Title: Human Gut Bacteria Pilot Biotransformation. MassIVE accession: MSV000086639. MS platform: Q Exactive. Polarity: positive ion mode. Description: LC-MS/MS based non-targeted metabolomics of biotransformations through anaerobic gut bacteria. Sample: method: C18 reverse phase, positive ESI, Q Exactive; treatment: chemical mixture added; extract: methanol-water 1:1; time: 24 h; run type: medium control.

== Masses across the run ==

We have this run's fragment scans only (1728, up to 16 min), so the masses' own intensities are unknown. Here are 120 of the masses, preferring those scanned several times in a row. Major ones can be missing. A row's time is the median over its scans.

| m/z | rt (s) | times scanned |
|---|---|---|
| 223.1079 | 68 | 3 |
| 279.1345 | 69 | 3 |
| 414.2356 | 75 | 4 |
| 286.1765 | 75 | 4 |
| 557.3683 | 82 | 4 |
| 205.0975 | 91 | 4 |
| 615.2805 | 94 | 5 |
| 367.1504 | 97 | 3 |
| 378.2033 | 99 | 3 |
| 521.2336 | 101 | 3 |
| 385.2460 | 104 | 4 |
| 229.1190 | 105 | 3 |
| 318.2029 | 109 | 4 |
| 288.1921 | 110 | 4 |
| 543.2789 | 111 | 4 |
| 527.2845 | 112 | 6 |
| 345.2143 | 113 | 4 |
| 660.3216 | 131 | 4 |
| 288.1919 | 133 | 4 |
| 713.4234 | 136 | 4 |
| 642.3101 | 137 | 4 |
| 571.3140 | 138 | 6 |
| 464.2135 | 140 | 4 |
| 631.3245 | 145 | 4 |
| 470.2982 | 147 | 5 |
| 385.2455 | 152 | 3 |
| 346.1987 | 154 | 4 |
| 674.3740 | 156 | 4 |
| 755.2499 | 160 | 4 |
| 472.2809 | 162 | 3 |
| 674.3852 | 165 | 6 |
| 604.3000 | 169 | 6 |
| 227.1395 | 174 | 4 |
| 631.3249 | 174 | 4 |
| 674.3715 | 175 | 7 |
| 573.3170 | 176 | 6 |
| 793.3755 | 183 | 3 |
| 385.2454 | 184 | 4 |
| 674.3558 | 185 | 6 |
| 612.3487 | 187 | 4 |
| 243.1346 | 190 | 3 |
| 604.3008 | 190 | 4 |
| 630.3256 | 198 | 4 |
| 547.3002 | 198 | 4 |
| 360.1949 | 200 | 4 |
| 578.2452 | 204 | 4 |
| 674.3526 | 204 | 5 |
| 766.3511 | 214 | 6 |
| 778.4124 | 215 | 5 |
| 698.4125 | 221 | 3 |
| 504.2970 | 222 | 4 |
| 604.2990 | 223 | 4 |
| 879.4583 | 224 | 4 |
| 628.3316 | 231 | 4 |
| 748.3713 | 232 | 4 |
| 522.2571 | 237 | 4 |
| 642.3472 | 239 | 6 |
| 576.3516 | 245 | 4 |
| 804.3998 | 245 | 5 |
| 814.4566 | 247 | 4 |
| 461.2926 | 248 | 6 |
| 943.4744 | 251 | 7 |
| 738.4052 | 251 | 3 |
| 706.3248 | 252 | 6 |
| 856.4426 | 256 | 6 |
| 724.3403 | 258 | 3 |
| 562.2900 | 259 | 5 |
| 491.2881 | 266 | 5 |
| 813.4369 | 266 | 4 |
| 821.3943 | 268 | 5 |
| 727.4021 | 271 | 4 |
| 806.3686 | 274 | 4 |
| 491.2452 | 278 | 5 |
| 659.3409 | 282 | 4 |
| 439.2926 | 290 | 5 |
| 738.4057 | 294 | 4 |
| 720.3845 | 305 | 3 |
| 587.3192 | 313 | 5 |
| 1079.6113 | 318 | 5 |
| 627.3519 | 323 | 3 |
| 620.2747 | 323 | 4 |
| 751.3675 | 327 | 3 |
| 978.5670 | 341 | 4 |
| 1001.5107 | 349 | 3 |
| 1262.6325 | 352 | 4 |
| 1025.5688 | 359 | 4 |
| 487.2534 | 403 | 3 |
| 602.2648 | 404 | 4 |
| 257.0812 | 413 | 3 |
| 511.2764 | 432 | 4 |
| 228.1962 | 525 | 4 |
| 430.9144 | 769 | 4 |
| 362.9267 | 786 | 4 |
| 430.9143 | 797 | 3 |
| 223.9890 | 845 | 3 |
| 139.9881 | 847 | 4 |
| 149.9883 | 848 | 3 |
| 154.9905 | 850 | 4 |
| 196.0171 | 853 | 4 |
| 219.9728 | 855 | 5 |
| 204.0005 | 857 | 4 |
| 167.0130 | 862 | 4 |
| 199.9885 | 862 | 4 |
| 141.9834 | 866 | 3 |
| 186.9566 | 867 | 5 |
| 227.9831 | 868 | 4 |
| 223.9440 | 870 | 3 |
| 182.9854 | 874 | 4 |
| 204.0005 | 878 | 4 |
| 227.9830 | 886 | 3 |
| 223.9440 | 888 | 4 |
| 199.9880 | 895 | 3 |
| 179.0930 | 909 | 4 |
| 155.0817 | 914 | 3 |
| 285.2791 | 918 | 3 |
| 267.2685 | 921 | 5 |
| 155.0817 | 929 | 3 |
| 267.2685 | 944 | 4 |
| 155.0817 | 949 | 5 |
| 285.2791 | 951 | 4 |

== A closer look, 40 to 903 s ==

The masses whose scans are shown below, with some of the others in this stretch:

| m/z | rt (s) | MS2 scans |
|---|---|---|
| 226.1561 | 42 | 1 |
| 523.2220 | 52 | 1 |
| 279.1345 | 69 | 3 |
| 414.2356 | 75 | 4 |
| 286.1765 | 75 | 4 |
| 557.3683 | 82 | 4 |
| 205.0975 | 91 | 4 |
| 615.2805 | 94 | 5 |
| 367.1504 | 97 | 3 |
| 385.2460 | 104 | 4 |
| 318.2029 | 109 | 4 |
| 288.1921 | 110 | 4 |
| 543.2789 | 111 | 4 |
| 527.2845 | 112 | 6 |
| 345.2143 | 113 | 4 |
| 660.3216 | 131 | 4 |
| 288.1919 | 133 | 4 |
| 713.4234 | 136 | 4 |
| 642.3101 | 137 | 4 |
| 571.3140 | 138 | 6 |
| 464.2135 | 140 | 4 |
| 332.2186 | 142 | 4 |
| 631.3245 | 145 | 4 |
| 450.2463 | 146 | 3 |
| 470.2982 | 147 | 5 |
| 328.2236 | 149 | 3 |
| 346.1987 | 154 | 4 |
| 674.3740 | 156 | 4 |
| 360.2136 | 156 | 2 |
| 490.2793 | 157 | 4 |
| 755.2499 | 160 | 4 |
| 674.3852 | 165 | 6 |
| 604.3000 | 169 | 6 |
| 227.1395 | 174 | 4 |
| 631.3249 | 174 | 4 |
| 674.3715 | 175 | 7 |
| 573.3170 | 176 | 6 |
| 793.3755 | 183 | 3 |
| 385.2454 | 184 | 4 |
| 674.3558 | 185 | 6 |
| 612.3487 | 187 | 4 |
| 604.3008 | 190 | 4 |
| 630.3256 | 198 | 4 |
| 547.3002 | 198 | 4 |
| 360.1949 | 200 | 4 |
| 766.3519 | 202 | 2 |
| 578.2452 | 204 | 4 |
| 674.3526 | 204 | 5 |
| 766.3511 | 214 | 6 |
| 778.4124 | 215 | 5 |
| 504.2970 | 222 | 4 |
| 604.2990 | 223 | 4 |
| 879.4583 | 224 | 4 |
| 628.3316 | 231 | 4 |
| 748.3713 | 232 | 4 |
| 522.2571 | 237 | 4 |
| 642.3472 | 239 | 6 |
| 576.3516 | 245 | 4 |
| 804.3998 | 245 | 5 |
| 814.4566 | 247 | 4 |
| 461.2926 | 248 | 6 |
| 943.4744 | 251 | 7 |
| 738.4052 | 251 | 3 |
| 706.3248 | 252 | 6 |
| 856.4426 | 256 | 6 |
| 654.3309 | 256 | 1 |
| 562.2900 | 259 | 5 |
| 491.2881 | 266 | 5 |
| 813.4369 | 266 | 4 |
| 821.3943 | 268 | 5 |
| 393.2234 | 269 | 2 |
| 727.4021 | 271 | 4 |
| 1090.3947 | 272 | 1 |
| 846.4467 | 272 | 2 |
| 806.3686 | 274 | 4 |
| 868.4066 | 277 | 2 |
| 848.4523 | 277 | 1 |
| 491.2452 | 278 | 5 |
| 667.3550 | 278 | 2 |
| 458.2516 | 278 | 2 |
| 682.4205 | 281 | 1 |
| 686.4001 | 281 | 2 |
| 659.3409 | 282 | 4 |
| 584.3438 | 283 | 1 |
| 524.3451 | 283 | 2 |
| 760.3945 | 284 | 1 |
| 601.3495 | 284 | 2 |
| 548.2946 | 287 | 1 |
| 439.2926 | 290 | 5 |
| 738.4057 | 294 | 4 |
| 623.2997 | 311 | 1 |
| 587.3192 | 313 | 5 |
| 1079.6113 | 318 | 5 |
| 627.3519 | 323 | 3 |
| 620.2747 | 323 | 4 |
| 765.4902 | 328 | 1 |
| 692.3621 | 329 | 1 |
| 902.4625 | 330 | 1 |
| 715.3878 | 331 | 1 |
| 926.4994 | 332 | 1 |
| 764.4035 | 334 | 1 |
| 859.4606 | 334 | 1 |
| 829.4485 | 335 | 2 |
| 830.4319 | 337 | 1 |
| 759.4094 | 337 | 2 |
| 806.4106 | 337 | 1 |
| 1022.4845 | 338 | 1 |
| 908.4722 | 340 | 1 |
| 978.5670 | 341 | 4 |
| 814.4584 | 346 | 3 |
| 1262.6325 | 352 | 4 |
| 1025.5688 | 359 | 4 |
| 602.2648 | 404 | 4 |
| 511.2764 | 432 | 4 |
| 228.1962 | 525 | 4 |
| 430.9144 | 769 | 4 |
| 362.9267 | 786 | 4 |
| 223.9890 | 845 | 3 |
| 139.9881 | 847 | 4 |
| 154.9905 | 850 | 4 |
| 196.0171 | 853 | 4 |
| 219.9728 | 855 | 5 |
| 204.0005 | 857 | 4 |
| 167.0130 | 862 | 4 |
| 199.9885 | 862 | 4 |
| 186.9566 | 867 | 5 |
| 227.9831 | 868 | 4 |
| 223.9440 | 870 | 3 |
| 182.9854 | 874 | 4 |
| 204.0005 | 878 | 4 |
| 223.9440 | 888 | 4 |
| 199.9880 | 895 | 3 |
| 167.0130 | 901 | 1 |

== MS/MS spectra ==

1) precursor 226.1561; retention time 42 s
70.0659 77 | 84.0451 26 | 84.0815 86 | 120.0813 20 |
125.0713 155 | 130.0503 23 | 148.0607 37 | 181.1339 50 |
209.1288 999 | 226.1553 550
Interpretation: Likely formula C11H19N3O2 ([M+H]+, ion C11H20N3O2+). Estimated probability 0.80.
Peak formulas, by exact mass:
- 70.0659 C4H8N+ (loss of C7H12N2O2)
- 84.0815 C5H10N+ (loss of C6H10N2O2)
- 125.0713 C6H9N2O+ (loss of C5H11NO)
- 181.1339 C10H17N2O+ (loss of CH3NO)
- 209.1288 C11H17N2O2+ (loss of NH3)
- 226.1553 C11H20N3O2+ precursor

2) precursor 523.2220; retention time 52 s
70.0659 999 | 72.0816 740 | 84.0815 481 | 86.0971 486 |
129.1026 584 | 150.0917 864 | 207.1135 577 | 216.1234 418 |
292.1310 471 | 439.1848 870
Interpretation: Small ions: 150.0917 C9H12NO+, 129.1026 C6H13N2O+, 86.0971 C5H12N+, 84.0815 C5H10N+, 72.0816 C4H10N+, 70.0659 C4H8N+. Possible markers: 86.0971 (leucine or isoleucine immonium), 84.0815 (lysine or pipecolate immonium), 70.0659 (proline immonium).

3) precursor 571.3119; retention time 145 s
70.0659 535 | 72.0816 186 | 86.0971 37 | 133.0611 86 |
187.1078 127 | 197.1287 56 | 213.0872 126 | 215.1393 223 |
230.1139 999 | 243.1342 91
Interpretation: Small ions: 72.0816 C4H10N+, 70.0659 C4H8N+. Possible markers: 70.0659 (proline immonium).

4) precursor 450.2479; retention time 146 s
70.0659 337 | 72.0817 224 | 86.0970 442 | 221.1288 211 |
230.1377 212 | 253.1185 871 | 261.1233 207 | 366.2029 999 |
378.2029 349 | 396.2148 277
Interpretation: Small ions: 86.0970 C5H12N+, 72.0817 C4H10N+, 70.0659 C4H8N+. Possible markers: 86.0970 (leucine or isoleucine immonium), 70.0659 (proline immonium).

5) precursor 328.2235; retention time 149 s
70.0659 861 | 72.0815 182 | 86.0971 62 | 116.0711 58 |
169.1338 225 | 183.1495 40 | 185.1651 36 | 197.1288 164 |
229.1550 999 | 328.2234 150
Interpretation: Tentatively Diprotin B, CC(C)CC(NC(=O)C1CCCN1C(=O)C(N)C(C)C)C(=O)O or a related isomer (C16H29N3O4, [M+H]+). Estimated probability 0.52.
Peak formulas, by exact mass:
- 70.0659 C4H8N+
- 72.0815 C4H10N+
- 86.0971 C5H12N+
- 116.0711 C5H10NO2+
- 169.1338 C9H17N2O+ (loss of C7H13NO3)
- 197.1288 C10H17N2O2+ (loss of C6H13NO2)
- 229.1550 C11H21N2O3+ (loss of C5H9NO)
- 328.2234 C16H30N3O4+ precursor
Candidates for C16H29N3O4 [M+H]+, with the chance of each:
- Diprotin B, CC(C)CC(NC(=O)C1CCCN1C(=O)C(N)C(C)C)C(=O)O 0.30
- CCC(C)C(NC(=O)C1CCCN1C(=O)C(N)C(C)C)C(=O)O 0.11
- something else 0.59

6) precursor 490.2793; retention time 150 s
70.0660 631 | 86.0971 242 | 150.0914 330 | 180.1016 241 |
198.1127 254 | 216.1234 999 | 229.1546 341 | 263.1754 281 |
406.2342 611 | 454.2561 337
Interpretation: Small ions: 86.0971 C5H12N+, 70.0660 C4H8N+. Possible markers: 86.0971 (leucine or isoleucine immonium), 70.0660 (proline immonium).

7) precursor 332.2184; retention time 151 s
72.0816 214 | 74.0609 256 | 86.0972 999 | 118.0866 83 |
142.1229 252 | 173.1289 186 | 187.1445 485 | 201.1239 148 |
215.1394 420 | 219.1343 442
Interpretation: Tentatively Ile-Thr-Val, CCC(C)C(N)C(=O)NC(C(=O)NC(C(=O)O)C(C)C)C(C)O or a related isomer (C15H29N3O5, [M+H]+). Estimated probability 0.52.
Peak formulas, by exact mass:
- 72.0816 C4H10N+
- 74.0609 C3H8NO+
- 86.0972 C5H12N+
- 118.0866 C5H12NO2+
- 142.1229 C8H16NO+ (loss of C7H14N2O4)
- 173.1289 C8H17N2O2+ (loss of C7H13NO3)
- 187.1445 C9H19N2O2+ (loss of C6H11NO3)
- 201.1239 C9H17N2O3+ (loss of C6H13NO2)
- 215.1394 C10H19N2O3+ (loss of C5H11NO2)
- 219.1343 C9H19N2O4+ (loss of C6H11NO)
Candidates for C15H29N3O5 [M+H]+, with the chance of each:
- Ile-Thr-Val, CCC(C)C(N)C(=O)NC(C(=O)NC(C(=O)O)C(C)C)C(C)O 0.41
- Leu-Thr-Val, CC(C)CC(N)C(=O)NC(C(=O)NC(C(=O)O)C(C)C)C(C)O 0.07
- something else 0.52

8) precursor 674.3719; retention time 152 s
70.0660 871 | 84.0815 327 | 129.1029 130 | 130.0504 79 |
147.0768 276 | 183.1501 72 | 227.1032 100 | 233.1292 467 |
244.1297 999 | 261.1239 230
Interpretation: Small ions: 147.0768 C5H11N2O3+, 130.0504 C5H8NO3+, 129.1029 C6H13N2O+, 84.0815 C5H10N+, 70.0660 C4H8N+. Possible markers: 84.0815 (lysine or pipecolate immonium), 70.0660 (proline immonium).

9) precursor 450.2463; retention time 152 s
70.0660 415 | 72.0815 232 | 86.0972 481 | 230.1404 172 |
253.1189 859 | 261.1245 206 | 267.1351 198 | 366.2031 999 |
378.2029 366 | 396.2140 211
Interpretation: Probably not a sample metabolite as such: magnesium adduct ion, MgC18H39N4O5Cl+. Estimated probability 0.74.

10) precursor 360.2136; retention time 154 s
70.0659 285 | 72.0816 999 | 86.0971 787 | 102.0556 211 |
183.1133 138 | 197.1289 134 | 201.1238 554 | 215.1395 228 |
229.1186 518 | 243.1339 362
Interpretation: Likely formula C16H29N3O6 ([M+H]+, ion C16H30N3O6+). Estimated probability 0.99.
Peak formulas, by exact mass:
- 70.0659 C4H8N+
- 72.0816 C4H10N+
- 86.0971 C5H12N+
- 102.0556 C4H8NO2+
- 183.1133 C9H15N2O2+ (loss of C7H15NO4)
- 197.1289 C10H17N2O2+ (loss of C6H13NO4)
- 201.1238 C9H17N2O3+ (loss of C7H13NO3)
- 215.1395 C10H19N2O3+ (loss of C6H11NO3)
- 229.1186 C10H17N2O4+ (loss of C6H13NO2)
- 243.1339 C11H19N2O4+ (loss of C5H11NO2)
Candidates for C16H29N3O6 [M+H]+, with the chance of each:
- Val-Glu-Ile, CCC(C)C(NC(=O)C(CCC(=O)O)NC(=O)C(N)C(C)C)C(=O)O 0.07
- Glu-Val-Ile, CCC(C)C(NC(=O)C(NC(=O)C(N)CCC(=O)O)C(C)C)C(=O)O 0.03
- something else 0.90

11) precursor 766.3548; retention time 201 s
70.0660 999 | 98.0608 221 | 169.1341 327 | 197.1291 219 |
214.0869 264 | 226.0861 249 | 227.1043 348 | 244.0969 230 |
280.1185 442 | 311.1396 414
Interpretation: Likely formula C35H51N5O14 ([M+H]+, ion C35H52N5O14+). A better scan would help confirm this. Estimated probability 0.74.
Peak formulas, by exact mass:
- 70.0660 C4H8N+
- 98.0608 C5H8NO+
- 169.1341 C9H17N2O+
- 197.1291 C10H17N2O2+
- 214.0869 C13H12NO2+
- 226.0861 C14H12NO2+
- 244.0969 C14H14NO3+
- 280.1185 C14H18NO5+
- 311.1396 C18H19N2O3+
Candidates for C35H51N5O14 [M+H]+, with the chance of each:
- CC(C)C(NC(=O)C1CCCN1C(=O)C(Cc1ccc(O)cc1)NCC(=O)C(O)C(O)C(O)CO)C(=O)NC(CCC(=O)O)C(=O)N1CCCC1C(=O)O (in silico) 0.13
- something else 0.87

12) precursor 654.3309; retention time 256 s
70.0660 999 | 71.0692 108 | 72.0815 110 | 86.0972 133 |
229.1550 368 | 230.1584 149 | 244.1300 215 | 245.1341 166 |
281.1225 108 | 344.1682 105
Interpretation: Tentative composition C37H44N5O6+. Estimated probability 0.52.
Peak formulas, by exact mass:
- 70.0660 C4H8N+
- 72.0815 C4H10N+
- 86.0972 C5H12N+
- 229.1550 C11H21N2O3+
- 244.1300 C10H18N3O4+
- 245.1341 C19H17+

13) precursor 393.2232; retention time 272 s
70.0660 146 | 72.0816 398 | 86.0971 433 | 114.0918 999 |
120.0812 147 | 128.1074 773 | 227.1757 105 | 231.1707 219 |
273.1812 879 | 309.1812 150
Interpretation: Likely formula C17H32N2O8 ([M+H]+, ion C17H33N2O8+). Estimated probability 0.86.
Peak formulas, by exact mass:
- 70.0660 C4H8N+
- 72.0816 C4H10N+
- 86.0971 C5H12N+
- 114.0918 C6H12NO+
- 120.0812 C8H10N+
- 128.1074 C7H14NO+
- 227.1757 C12H23N2O2+ (loss of C5H10O6)
- 231.1707 C11H23N2O3+ (loss of C6H10O5)
- 273.1812 C13H25N2O4+ (loss of C4H8O4)
- 309.1812 C16H25N2O4+

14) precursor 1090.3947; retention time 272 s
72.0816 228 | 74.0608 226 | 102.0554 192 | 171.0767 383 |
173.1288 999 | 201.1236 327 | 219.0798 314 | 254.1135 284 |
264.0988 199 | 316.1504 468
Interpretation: Small ions: 173.1288 C8H17N2O2+, 171.0767 C7H11N2O3+, 102.0554 C4H8NO2+, 74.0608 C3H8NO+, 72.0816 C4H10N+.

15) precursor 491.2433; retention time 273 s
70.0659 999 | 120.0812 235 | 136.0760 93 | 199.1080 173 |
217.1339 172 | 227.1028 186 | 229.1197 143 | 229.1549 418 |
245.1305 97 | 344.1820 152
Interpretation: Small ions: 136.0760 C8H10NO+, 120.0812 C8H10N+, 70.0659 C4H8N+. Possible markers: 120.0812 (phenylalanine immonium), 70.0659 (proline immonium).

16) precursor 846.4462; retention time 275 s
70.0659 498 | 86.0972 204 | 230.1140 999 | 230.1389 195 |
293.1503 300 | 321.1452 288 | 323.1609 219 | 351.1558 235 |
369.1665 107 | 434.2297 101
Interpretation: Small ions: 86.0972 C5H12N+, 70.0659 C4H8N+. Possible markers: 86.0972 (leucine or isoleucine immonium), 70.0659 (proline immonium).

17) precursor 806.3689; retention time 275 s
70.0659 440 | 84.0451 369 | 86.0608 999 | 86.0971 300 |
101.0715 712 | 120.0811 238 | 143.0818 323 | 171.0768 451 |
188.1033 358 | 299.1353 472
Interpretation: Small ions: 171.0768 C7H11N2O3+, 143.0818 C6H11N2O2+, 120.0811 C8H10N+, 101.0715 C4H9N2O+, 86.0971 C5H12N+, 86.0608 C4H8NO+, 84.0451 C4H6NO+, 70.0659 C4H8N+. Possible markers: 120.0811 (phenylalanine immonium), 86.0971 (leucine or isoleucine immonium), 84.0451 (glutamate or glutamine fragment).

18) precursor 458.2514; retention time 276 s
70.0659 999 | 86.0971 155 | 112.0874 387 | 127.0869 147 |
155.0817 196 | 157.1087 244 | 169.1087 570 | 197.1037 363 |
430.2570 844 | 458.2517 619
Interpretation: Tentative composition C22H32N7O4+. Estimated probability 0.80.
Peak formulas, by exact mass:
- 70.0659 C4H8N+
- 86.0971 C5H12N+
- 112.0874 C5H10N3+
- 127.0869 C6H11N2O+
- 155.0817 C7H11N2O2+
- 157.1087 C6H13N4O+
- 169.1087 C7H13N4O+
- 197.1037 C8H13N4O2+
- 430.2570 C21H32N7O3+ (loss of CO)
- 458.2517 C22H32N7O4+ precursor
Candidates for C22H31N7O4 [M+H]+, with the chance of each:
- N=C(N)NCCCC1NC(=O)CNC(=O)C2CCCN2C(=O)C(Cc2ccccc2)NC1=O (in silico) 0.08
- N=C(N)NCCCC1NC(=O)C(Cc2ccccc2)NC(=O)C2CCCN2C(=O)CNC1=O (in silico) 0.04
- something else 0.88

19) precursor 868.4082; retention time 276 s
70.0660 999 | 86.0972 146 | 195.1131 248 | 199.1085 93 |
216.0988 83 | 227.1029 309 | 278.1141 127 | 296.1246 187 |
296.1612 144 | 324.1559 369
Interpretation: Likely formula C37H57N9O15 ([M+H]+, ion C37H58N9O15+). Estimated probability 0.87.
Peak formulas, by exact mass:
- 70.0660 C4H8N+
- 86.0972 C5H12N+
- 195.1131 C10H15N2O2+
- 199.1085 C9H15N2O3+
- 227.1029 C10H15N2O4+
- 278.1141 C13H16N3O4+
- 296.1246 C13H18N3O5+
- 296.1612 C14H22N3O4+
- 324.1559 C15H22N3O5+

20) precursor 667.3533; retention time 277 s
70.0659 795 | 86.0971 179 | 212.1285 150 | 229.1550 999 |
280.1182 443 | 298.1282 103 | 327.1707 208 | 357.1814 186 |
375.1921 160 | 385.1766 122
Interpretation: Small ions: 86.0971 C5H12N+, 70.0659 C4H8N+. Possible markers: 86.0971 (leucine or isoleucine immonium), 70.0659 (proline immonium).

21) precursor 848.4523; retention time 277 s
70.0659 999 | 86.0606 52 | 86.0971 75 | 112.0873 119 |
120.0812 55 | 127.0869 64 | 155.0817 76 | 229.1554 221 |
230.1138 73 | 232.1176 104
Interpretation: Tentative composition C39H62N9O12+. Estimated probability 0.61.
Peak formulas, by exact mass:
- 70.0659 C4H8N+
- 86.0606 C4H8NO+
- 86.0971 C5H12N+
- 112.0873 C5H10N3+
- 120.0812 C8H10N+
- 127.0869 C6H11N2O+
- 155.0817 C7H11N2O2+
- 229.1554 C11H21N2O3+
- 230.1138 C9H16N3O4+
- 232.1176 C10H18NO5+

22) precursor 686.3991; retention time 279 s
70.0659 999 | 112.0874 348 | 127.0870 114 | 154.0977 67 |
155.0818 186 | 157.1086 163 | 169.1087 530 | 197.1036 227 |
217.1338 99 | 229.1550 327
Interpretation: Tentatively CCC(C)C(NC(=O)C1CCCN1C(=O)C(Cc1ccccc1)NC(=O)C1CCCN1C(=O)CNC(=O)C(N)CCCNC(=N)N)C(=O)O or a related isomer (C33H51N9O7, [M+H]+). Estimated probability 0.60.
Peak formulas, by exact mass:
- 70.0659 C4H8N+
- 112.0874 C5H10N3+
- 127.0870 C6H11N2O+
- 154.0977 C7H12N3O+
- 155.0818 C7H11N2O2+
- 157.1086 C6H13N4O+
- 169.1087 C7H13N4O+
- 197.1036 C8H13N4O2+
- 217.1338 C13H17N2O+
- 229.1550 C11H21N2O3+

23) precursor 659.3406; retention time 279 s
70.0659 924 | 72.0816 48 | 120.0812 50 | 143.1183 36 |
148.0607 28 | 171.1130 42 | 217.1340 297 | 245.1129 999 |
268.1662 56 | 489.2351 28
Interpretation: Likely CC(NC(=O)C(N)C(C)C)C(=O)N1CCCC1C(=O)NC(Cc1ccccc1)C(=O)N1CCCC1C(=O)NC(CCC(=O)O)C(=O)O or a close isomer (C32H46N6O9, [M+H]+). Estimated probability 0.74. Class: Carboxylic acids and derivatives.
Peak formulas, by exact mass:
- 70.0659 C4H8N+
- 72.0816 C4H10N+
- 120.0812 C8H10N+
- 171.1130 C8H15N2O2+
- 217.1340 C13H17N2O+
- 245.1129 C10H17N2O5+
- 268.1662 C13H22N3O3+

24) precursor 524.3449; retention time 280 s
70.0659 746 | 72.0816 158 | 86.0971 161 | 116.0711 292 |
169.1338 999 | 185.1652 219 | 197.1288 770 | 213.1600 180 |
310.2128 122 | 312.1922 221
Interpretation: Tentatively CC(C)CC(NC(=O)C(N)C(C)C)C(=O)N1CCCC1C(=O)NC(C(=O)N1CCCC1C(=O)O)C(C)C or a related isomer (C26H45N5O6, [M+H]+). Estimated probability 0.61.
Peak formulas, by exact mass:
- 70.0659 C4H8N+
- 72.0816 C4H10N+
- 86.0971 C5H12N+
- 116.0711 C5H10NO2+
- 169.1338 C9H17N2O+
- 185.1652 C10H21N2O+
- 197.1288 C10H17N2O2+
- 213.1600 C11H21N2O2+
- 310.2128 C16H28N3O3+
- 312.1922 C15H26N3O4+

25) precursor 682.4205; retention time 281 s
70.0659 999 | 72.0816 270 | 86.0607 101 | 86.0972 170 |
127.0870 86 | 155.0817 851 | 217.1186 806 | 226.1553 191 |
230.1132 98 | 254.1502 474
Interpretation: Small ions: 155.0817 C7H11N2O2+, 127.0870 C6H11N2O+, 86.0972 C5H12N+, 86.0607 C4H8NO+, 72.0816 C4H10N+, 70.0659 C4H8N+. Possible markers: 86.0972 (leucine or isoleucine immonium), 70.0659 (proline immonium).

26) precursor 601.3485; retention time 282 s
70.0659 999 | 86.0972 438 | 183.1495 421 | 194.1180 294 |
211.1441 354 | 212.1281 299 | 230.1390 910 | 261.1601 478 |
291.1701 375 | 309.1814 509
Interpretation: Candidate ion formulas, none certain: C33H49N2O8+ 0.15. Small ions: 86.0972 C5H12N+, 70.0659 C4H8N+. Possible markers: 86.0972 (leucine or isoleucine immonium), 70.0659 (proline immonium).

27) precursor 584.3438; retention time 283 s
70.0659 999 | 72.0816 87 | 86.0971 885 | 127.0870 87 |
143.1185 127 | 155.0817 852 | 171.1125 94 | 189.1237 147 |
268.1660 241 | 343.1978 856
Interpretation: Small ions: 155.0817 C7H11N2O2+, 143.1185 C7H15N2O+, 127.0870 C6H11N2O+, 86.0971 C5H12N+, 72.0816 C4H10N+, 70.0659 C4H8N+. Possible markers: 86.0971 (leucine or isoleucine immonium), 70.0659 (proline immonium).

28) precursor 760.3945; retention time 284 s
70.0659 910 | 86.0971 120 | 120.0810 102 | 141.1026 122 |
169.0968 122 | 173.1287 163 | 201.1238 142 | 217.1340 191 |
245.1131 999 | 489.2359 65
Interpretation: Small ions: 141.1026 C7H13N2O+, 120.0810 C8H10N+, 86.0971 C5H12N+, 70.0659 C4H8N+. Possible markers: 70.0659 (proline immonium).

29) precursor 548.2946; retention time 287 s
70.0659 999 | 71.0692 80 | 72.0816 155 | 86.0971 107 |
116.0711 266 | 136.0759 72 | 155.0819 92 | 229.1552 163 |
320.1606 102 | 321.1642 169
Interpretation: Small ions: 155.0819 C7H11N2O2+, 136.0759 C8H10NO+, 116.0711 C5H10NO2+, 86.0971 C5H12N+, 72.0816 C4H10N+, 70.0659 C4H8N+. Possible markers: 70.0659 (proline immonium).

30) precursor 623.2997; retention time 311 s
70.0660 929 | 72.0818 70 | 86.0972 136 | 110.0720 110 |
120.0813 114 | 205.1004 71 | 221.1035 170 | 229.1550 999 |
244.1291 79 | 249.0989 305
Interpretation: Small ions: 120.0813 C8H10N+, 86.0972 C5H12N+, 70.0660 C4H8N+. Possible markers: 70.0660 (proline immonium).

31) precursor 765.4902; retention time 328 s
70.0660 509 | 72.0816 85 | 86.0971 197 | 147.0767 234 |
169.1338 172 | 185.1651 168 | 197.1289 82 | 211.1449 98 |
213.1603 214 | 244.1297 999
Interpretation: Likely formula C37H64N8O9 ([M+H]+, ion C37H65N8O9+). Estimated probability 0.75.
Peak formulas, by exact mass:
- 70.0660 C4H8N+
- 72.0816 C4H10N+
- 86.0971 C5H12N+
- 147.0767 C5H11N2O3+
- 169.1338 C9H17N2O+
- 185.1651 C10H21N2O+
- 197.1289 C10H17N2O2+
- 211.1449 C11H19N2O2+
- 213.1603 C11H21N2O2+
- 244.1297 C10H18N3O4+

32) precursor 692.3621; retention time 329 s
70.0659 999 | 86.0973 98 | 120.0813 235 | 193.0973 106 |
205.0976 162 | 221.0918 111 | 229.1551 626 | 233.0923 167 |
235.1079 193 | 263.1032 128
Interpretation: Small ions: 120.0813 C8H10N+, 86.0973 C5H12N+, 70.0659 C4H8N+. Possible markers: 120.0813 (phenylalanine immonium), 70.0659 (proline immonium).

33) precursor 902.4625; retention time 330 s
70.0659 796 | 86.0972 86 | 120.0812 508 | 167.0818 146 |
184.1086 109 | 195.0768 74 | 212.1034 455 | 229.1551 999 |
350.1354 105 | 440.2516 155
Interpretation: Tentatively CCC(C)C(NC(=O)C1CCCN1C(=O)C(CC(N)=O)NC(=O)C1CCCN1C(=O)C(NC(=O)C(CC(=O)O)NC(=O)C(CO)NC(=O)C(N)Cc1ccccc1)C(C)CC)C(=O)O or a related isomer (C42H63N9O13, [M+H]+). Estimated probability 0.51.
Peak formulas, by exact mass:
- 70.0659 C4H8N+
- 86.0972 C5H12N+
- 120.0812 C8H10N+
- 167.0818 C8H11N2O2+
- 184.1086 C8H14N3O2+
- 195.0768 C9H11N2O3+
- 212.1034 C9H14N3O3+
- 229.1551 C11H21N2O3+
Candidates for C42H63N9O13 [M+H]+, with the chance of each:
- CCC(C)C(NC(=O)C1CCCN1C(=O)C(CC(N)=O)NC(=O)C1CCCN1C(=O)C(NC(=O)C(CC(=O)O)NC(=O)C(CO)NC(=O)C(N)Cc1ccccc1)C(C)CC)C(=O)O 0.28
- CCC(C)C(NC(=O)C(CC(=O)O)NC(=O)C(CO)NC(=O)C(N)Cc1ccccc1)C(=O)N1CCCC1C(=O)NC(CC(N)=O)C(=O)N1CCCC1C(=O)NC(CC(C)C)C(=O)O (in silico) 0.03
- something else 0.69

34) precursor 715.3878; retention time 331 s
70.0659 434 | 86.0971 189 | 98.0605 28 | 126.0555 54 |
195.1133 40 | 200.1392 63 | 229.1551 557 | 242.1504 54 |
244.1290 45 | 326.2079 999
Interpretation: Small ions: 126.0555 C6H8NO2+, 86.0971 C5H12N+, 70.0659 C4H8N+. Possible markers: 86.0971 (leucine or isoleucine immonium), 70.0659 (proline immonium).

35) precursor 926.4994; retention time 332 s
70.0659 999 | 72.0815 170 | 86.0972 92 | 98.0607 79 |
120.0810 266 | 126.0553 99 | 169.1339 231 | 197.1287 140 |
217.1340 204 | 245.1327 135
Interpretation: Tentatively CCC(C)C(NC(=O)C(Cc1ccccc1)NC(=O)C1CCCN1C(=O)C1CCCN1C(=O)C(N)C(C)C)C(=O)NC(CCC(N)=O)C(=O)N1CCCC1C(=O)NC(CCC(=O)O)C(=O)O or a related isomer (C45H67N9O12, [M+H]+). Estimated probability 0.52.
Peak formulas, by exact mass:
- 70.0659 C4H8N+
- 72.0815 C4H10N+
- 86.0972 C5H12N+
- 98.0607 C5H8NO+
- 120.0810 C8H10N+
- 126.0553 C6H8NO2+
- 169.1339 C9H17N2O+
- 197.1287 C10H17N2O2+
- 217.1340 C13H17N2O+
Candidates for C45H67N9O12 [M+H]+, with the chance of each:
- CCC(C)C(NC(=O)C(Cc1ccccc1)NC(=O)C1CCCN1C(=O)C1CCCN1C(=O)C(N)C(C)C)C(=O)NC(CCC(N)=O)C(=O)N1CCCC1C(=O)NC(CCC(=O)O)C(=O)O 0.15
- CC(C)CC(NC(=O)C(Cc1ccccc1)NC(=O)C1CCCN1C(=O)C1CCCN1C(=O)C(N)C(C)C)C(=O)NC(CCC(N)=O)C(=O)N1CCCC1C(=O)NC(CCC(=O)O)C(=O)O (in silico) 0.04
- something else 0.81

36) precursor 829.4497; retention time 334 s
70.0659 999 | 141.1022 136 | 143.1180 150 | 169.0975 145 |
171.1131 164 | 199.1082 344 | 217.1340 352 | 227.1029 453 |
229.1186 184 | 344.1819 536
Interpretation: Tentative composition C40H61N8O11+. Estimated probability 0.53.
Peak formulas, by exact mass:
- 70.0659 C4H8N+
- 141.1022 C7H13N2O+
- 143.1180 C7H15N2O+
- 169.0975 C8H13N2O2+
- 171.1131 C8H15N2O2+
- 199.1082 C9H15N2O3+
- 217.1340 C13H17N2O+
- 227.1029 C10H15N2O4+
- 229.1186 C10H17N2O4+
- 344.1819 C15H26N3O6+

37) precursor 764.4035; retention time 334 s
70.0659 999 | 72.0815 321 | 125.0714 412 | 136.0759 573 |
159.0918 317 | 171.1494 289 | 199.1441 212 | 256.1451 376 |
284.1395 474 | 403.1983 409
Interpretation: Likely CC(C)C(N)C(=O)NC(C(=O)NC(Cc1ccc(O)cc1)C(=O)N1CCCC1C(=O)NC(Cc1c[nH]c2ccccc12)C(=O)NC(C(=O)O)C(C)O)C(C)C or a close isomer (C39H53N7O9, [M+H]+). Estimated probability 0.78.
Peak formulas, by exact mass:
- 70.0659 C4H8N+
- 72.0815 C4H10N+
- 125.0714 C6H9N2O+
- 136.0759 C8H10NO+
- 159.0918 C10H11N2+
- 171.1494 C9H19N2O+
- 199.1441 C10H19N2O2+
- 256.1451 C15H18N3O+
- 284.1395 C16H18N3O2+

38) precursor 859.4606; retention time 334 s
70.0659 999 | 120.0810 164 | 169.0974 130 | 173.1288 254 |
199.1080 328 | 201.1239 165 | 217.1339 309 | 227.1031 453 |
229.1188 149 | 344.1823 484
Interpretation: Tentative composition C41H63N8O12+. Estimated probability 0.84.
Peak formulas, by exact mass:
- 70.0659 C4H8N+
- 120.0810 C8H10N+
- 169.0974 C8H13N2O2+
- 173.1288 C8H17N2O2+
- 199.1080 C9H15N2O3+
- 201.1239 C9H17N2O3+
- 217.1339 C13H17N2O+
- 227.1031 C10H15N2O4+
- 229.1188 C10H17N2O4+

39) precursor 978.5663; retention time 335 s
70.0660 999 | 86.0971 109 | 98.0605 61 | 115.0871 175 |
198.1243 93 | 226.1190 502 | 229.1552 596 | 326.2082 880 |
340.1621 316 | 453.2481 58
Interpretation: Tentative composition C45H76N11O13+. Estimated probability 0.59.
Peak formulas, by exact mass:
- 70.0660 C4H8N+
- 86.0971 C5H12N+
- 98.0605 C5H8NO+
- 115.0871 C5H11N2O+
- 198.1243 C9H16N3O2+
- 226.1190 C10H16N3O3+
- 229.1552 C11H21N2O3+

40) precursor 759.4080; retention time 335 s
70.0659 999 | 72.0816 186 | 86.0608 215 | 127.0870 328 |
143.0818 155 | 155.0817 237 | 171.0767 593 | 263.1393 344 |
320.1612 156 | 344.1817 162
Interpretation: Small ions: 171.0767 C7H11N2O3+, 155.0817 C7H11N2O2+, 143.0818 C6H11N2O2+, 127.0870 C6H11N2O+, 86.0608 C4H8NO+, 72.0816 C4H10N+, 70.0659 C4H8N+. Possible markers: 70.0659 (proline immonium).

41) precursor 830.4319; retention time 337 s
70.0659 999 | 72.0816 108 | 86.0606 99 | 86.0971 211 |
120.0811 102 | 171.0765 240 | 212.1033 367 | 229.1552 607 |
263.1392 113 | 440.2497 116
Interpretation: Small ions: 171.0765 C7H11N2O3+, 120.0811 C8H10N+, 86.0971 C5H12N+, 86.0606 C4H8NO+, 72.0816 C4H10N+, 70.0659 C4H8N+. Possible markers: 86.0971 (leucine or isoleucine immonium), 70.0659 (proline immonium).

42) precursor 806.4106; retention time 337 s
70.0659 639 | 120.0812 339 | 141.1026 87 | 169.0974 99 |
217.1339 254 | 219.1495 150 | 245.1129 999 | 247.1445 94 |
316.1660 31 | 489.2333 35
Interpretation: Likely CC(NC(=O)C(NC(=O)C(N)Cc1ccccc1)C(C)C)C(=O)N1CCCC1C(=O)NC(Cc1ccccc1)C(=O)N1CCCC1C(=O)NC(CCC(=O)O)C(=O)O or a close isomer (C41H55N7O10, [M+H]+). Estimated probability 0.74.
Peak formulas, by exact mass:
- 70.0659 C4H8N+
- 120.0812 C8H10N+
- 141.1026 C7H13N2O+
- 169.0974 C8H13N2O2+
- 217.1339 C13H17N2O+
- 219.1495 C13H19N2O+
- 245.1129 C10H17N2O5+
- 247.1445 C14H19N2O2+

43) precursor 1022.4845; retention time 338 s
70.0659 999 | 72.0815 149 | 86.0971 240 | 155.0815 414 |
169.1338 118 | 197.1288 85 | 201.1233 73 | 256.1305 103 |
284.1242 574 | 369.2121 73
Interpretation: Small ions: 169.1338 C9H17N2O+, 86.0971 C5H12N+, 72.0815 C4H10N+, 70.0659 C4H8N+. Possible markers: 86.0971 (leucine or isoleucine immonium), 70.0659 (proline immonium).

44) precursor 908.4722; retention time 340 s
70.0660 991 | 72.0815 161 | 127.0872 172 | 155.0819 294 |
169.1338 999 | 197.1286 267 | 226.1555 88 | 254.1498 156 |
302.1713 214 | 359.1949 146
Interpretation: Small ions: 169.1338 C9H17N2O+, 155.0819 C7H11N2O2+, 127.0872 C6H11N2O+, 72.0815 C4H10N+, 70.0660 C4H8N+. Possible markers: 70.0660 (proline immonium).

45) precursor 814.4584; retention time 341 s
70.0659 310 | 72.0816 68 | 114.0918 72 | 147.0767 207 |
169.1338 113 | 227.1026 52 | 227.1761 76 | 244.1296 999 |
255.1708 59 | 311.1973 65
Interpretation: Tentative composition C37H64N7O13+. Estimated probability 0.80.
Peak formulas, by exact mass:
- 70.0659 C4H8N+
- 72.0816 C4H10N+
- 114.0918 C6H12NO+
- 147.0767 C5H11N2O3+
- 169.1338 C9H17N2O+
- 227.1026 C10H15N2O4+
- 227.1761 C12H23N2O2+
- 244.1296 C10H18N3O4+
- 255.1708 C13H23N2O3+

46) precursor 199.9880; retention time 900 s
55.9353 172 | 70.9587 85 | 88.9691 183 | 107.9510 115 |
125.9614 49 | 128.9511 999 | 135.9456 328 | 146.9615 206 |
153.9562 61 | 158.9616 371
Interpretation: Reads as inorganic or metal-containing ion. Estimated probability 0.80.

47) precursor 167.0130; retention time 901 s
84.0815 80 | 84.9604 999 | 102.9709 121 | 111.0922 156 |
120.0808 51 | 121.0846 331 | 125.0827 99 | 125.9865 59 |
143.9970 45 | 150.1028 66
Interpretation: Reads as inorganic or metal-containing ion. A better scan would help confirm this. Estimated probability 0.78.

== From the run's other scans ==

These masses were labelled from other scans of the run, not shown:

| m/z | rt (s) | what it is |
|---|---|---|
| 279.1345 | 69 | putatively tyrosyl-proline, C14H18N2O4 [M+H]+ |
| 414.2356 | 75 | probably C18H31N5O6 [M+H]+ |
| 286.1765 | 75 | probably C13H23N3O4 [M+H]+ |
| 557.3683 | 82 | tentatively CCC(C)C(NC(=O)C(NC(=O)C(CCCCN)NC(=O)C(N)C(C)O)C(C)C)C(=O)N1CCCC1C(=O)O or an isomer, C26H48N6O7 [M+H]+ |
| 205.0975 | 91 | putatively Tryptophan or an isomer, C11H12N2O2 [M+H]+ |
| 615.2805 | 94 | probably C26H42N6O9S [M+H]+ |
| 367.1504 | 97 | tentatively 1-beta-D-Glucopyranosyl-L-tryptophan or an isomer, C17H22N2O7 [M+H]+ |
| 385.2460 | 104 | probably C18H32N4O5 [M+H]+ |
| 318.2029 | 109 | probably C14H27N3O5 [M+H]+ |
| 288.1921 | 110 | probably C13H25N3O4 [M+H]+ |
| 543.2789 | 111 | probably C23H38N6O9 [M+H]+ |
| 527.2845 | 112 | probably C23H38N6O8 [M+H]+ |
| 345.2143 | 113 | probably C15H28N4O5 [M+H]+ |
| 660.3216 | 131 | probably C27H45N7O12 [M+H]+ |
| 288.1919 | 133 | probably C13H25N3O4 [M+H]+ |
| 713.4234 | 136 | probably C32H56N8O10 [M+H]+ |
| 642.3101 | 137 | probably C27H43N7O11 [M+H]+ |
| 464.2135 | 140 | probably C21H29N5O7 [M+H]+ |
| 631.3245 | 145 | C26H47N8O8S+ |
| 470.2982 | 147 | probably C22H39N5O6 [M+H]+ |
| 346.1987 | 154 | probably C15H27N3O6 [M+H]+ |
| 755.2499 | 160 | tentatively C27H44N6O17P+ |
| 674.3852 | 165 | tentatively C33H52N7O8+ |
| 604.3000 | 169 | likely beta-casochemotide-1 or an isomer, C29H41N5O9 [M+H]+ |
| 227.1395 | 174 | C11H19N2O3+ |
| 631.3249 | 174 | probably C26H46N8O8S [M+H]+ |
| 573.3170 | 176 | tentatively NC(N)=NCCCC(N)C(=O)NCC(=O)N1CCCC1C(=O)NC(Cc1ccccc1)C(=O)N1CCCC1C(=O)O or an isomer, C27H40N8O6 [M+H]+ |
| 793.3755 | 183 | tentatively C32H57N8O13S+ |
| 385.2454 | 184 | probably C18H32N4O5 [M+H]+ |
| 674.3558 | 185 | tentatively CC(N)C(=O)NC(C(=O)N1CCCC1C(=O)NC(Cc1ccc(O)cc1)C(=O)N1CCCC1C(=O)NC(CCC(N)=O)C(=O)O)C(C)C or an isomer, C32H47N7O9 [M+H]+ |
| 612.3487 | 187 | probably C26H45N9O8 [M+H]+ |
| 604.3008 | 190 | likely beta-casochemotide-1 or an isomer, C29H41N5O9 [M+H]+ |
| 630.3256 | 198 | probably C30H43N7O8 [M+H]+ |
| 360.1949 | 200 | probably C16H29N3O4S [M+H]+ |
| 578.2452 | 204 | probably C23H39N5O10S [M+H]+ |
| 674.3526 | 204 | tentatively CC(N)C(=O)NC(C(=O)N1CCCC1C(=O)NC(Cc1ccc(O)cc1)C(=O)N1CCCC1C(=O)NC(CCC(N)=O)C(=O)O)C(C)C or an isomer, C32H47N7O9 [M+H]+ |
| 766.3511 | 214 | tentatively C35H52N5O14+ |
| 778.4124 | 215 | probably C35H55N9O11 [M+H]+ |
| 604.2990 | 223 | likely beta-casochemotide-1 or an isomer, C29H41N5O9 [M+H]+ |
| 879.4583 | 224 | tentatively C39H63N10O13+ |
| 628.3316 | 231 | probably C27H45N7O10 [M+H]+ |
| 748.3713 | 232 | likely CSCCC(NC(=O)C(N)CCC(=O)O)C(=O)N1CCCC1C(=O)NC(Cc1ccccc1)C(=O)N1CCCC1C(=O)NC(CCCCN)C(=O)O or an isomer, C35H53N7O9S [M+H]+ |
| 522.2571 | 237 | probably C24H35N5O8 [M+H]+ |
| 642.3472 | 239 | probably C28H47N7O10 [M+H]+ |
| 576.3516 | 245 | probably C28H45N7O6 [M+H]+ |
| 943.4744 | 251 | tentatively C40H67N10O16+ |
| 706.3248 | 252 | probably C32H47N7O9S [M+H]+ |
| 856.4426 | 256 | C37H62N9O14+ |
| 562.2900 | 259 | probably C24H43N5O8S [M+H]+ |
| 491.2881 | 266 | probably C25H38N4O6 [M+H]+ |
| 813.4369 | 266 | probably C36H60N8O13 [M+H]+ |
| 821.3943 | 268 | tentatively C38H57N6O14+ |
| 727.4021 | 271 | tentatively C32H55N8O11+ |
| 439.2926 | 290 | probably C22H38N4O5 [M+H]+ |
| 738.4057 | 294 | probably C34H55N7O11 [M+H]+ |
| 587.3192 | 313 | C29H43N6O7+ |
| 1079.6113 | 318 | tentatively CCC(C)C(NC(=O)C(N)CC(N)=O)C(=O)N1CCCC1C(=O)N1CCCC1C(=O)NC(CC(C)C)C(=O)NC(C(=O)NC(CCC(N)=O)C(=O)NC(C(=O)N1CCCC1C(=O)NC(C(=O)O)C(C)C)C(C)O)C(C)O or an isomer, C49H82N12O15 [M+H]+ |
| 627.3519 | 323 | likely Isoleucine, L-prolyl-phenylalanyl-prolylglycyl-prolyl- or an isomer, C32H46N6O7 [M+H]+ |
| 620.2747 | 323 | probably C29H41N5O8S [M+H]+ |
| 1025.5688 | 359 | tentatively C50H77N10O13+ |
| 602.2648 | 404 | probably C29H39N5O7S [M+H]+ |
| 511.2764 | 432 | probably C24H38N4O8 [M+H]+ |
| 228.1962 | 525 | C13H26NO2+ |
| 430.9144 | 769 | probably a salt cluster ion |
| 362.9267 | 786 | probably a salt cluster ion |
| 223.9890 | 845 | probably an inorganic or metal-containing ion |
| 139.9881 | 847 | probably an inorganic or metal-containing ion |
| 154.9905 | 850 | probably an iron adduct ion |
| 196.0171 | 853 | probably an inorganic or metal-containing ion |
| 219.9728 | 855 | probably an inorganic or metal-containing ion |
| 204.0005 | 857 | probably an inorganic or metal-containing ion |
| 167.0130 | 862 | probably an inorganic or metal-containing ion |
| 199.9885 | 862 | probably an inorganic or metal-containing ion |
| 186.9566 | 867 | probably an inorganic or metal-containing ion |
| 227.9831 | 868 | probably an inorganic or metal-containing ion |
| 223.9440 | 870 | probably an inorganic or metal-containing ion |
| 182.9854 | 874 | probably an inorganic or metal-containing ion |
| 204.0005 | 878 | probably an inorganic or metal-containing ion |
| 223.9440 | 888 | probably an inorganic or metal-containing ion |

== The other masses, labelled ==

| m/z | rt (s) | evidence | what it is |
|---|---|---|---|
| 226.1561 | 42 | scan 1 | probably C11H19N3O2 [M+H]+ |
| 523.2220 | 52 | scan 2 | unassigned |
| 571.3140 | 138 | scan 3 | unassigned |
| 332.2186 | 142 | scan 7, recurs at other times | tentatively Ile-Thr-Val or an isomer, C15H29N3O5 [M+H]+ (perhaps background, or a peak's tail) |
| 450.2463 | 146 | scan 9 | probably a magnesium adduct ion |
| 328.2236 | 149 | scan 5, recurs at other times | tentatively Diprotin B or an isomer, C16H29N3O4 [M+H]+ (perhaps background, or a peak's tail) |
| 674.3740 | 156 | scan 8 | unassigned |
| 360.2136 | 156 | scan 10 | probably C16H29N3O6 [M+H]+ |
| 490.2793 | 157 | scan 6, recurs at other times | unassigned (perhaps background, or a peak's tail) |
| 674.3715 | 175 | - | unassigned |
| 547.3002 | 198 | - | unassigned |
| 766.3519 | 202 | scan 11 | probably C35H51N5O14 [M+H]+ |
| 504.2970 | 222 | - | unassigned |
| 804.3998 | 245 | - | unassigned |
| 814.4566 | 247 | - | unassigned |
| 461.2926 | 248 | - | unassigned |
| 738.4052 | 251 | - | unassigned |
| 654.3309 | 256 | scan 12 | tentatively C37H44N5O6+ |
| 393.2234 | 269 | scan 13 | probably C17H32N2O8 [M+H]+ |
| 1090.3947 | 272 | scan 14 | unassigned |
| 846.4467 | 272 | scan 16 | unassigned |
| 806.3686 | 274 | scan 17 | unassigned |
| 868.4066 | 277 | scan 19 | probably C37H57N9O15 [M+H]+ |
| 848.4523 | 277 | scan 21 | tentatively C39H62N9O12+ |
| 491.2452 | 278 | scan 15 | unassigned |
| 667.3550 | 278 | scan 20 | unassigned |
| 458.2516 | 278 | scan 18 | tentatively C22H32N7O4+ |
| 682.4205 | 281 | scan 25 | unassigned |
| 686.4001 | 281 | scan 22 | tentatively CCC(C)C(NC(=O)C1CCCN1C(=O)C(Cc1ccccc1)NC(=O)C1CCCN1C(=O)CNC(=O)C(N)CCCNC(=N)N)C(=O)O or an isomer, C33H51N9O7 [M+H]+ |
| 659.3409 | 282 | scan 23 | likely CC(NC(=O)C(N)C(C)C)C(=O)N1CCCC1C(=O)NC(Cc1ccccc1)C(=O)N1CCCC1C(=O)NC(CCC(=O)O)C(=O)O or an isomer, C32H46N6O9 [M+H]+ |
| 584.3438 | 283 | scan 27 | unassigned |
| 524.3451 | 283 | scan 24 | tentatively CC(C)CC(NC(=O)C(N)C(C)C)C(=O)N1CCCC1C(=O)NC(C(=O)N1CCCC1C(=O)O)C(C)C or an isomer, C26H45N5O6 [M+H]+ |
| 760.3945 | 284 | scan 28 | unassigned |
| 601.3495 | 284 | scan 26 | unassigned |
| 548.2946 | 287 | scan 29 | unassigned |
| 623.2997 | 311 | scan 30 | unassigned |
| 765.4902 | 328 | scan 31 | probably C37H64N8O9 [M+H]+ |
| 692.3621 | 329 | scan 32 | unassigned |
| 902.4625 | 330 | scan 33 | tentatively CCC(C)C(NC(=O)C1CCCN1C(=O)C(CC(N)=O)NC(=O)C1CCCN1C(=O)C(NC(=O)C(CC(=O)O)NC(=O)C(CO)NC(=O)C(N)Cc1ccccc1)C(C)CC)C(=O)O or an isomer, C42H63N9O13 [M+H]+ |
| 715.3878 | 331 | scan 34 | unassigned |
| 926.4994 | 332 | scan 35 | tentatively CCC(C)C(NC(=O)C(Cc1ccccc1)NC(=O)C1CCCN1C(=O)C1CCCN1C(=O)C(N)C(C)C)C(=O)NC(CCC(N)=O)C(=O)N1CCCC1C(=O)NC(CCC(=O)O)C(=O)O or an isomer, C45H67N9O12 [M+H]+ |
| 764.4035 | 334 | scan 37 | likely CC(C)C(N)C(=O)NC(C(=O)NC(Cc1ccc(O)cc1)C(=O)N1CCCC1C(=O)NC(Cc1c[nH]c2ccccc12)C(=O)NC(C(=O)O)C(C)O)C(C)C or an isomer, C39H53N7O9 [M+H]+ |
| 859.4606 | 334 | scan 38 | tentatively C41H63N8O12+ |
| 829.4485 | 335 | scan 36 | tentatively C40H61N8O11+ |
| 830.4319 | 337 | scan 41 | unassigned |
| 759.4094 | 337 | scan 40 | unassigned |
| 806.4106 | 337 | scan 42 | likely CC(NC(=O)C(NC(=O)C(N)Cc1ccccc1)C(C)C)C(=O)N1CCCC1C(=O)NC(Cc1ccccc1)C(=O)N1CCCC1C(=O)NC(CCC(=O)O)C(=O)O or an isomer, C41H55N7O10 [M+H]+ |
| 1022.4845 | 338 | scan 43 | unassigned |
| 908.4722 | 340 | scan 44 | unassigned |
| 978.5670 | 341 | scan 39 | tentatively C45H76N11O13+ |
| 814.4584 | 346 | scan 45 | tentatively C37H64N7O13+ |
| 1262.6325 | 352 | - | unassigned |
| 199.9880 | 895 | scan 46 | probably an inorganic or metal-containing ion |
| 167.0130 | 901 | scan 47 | probably an inorganic or metal-containing ion |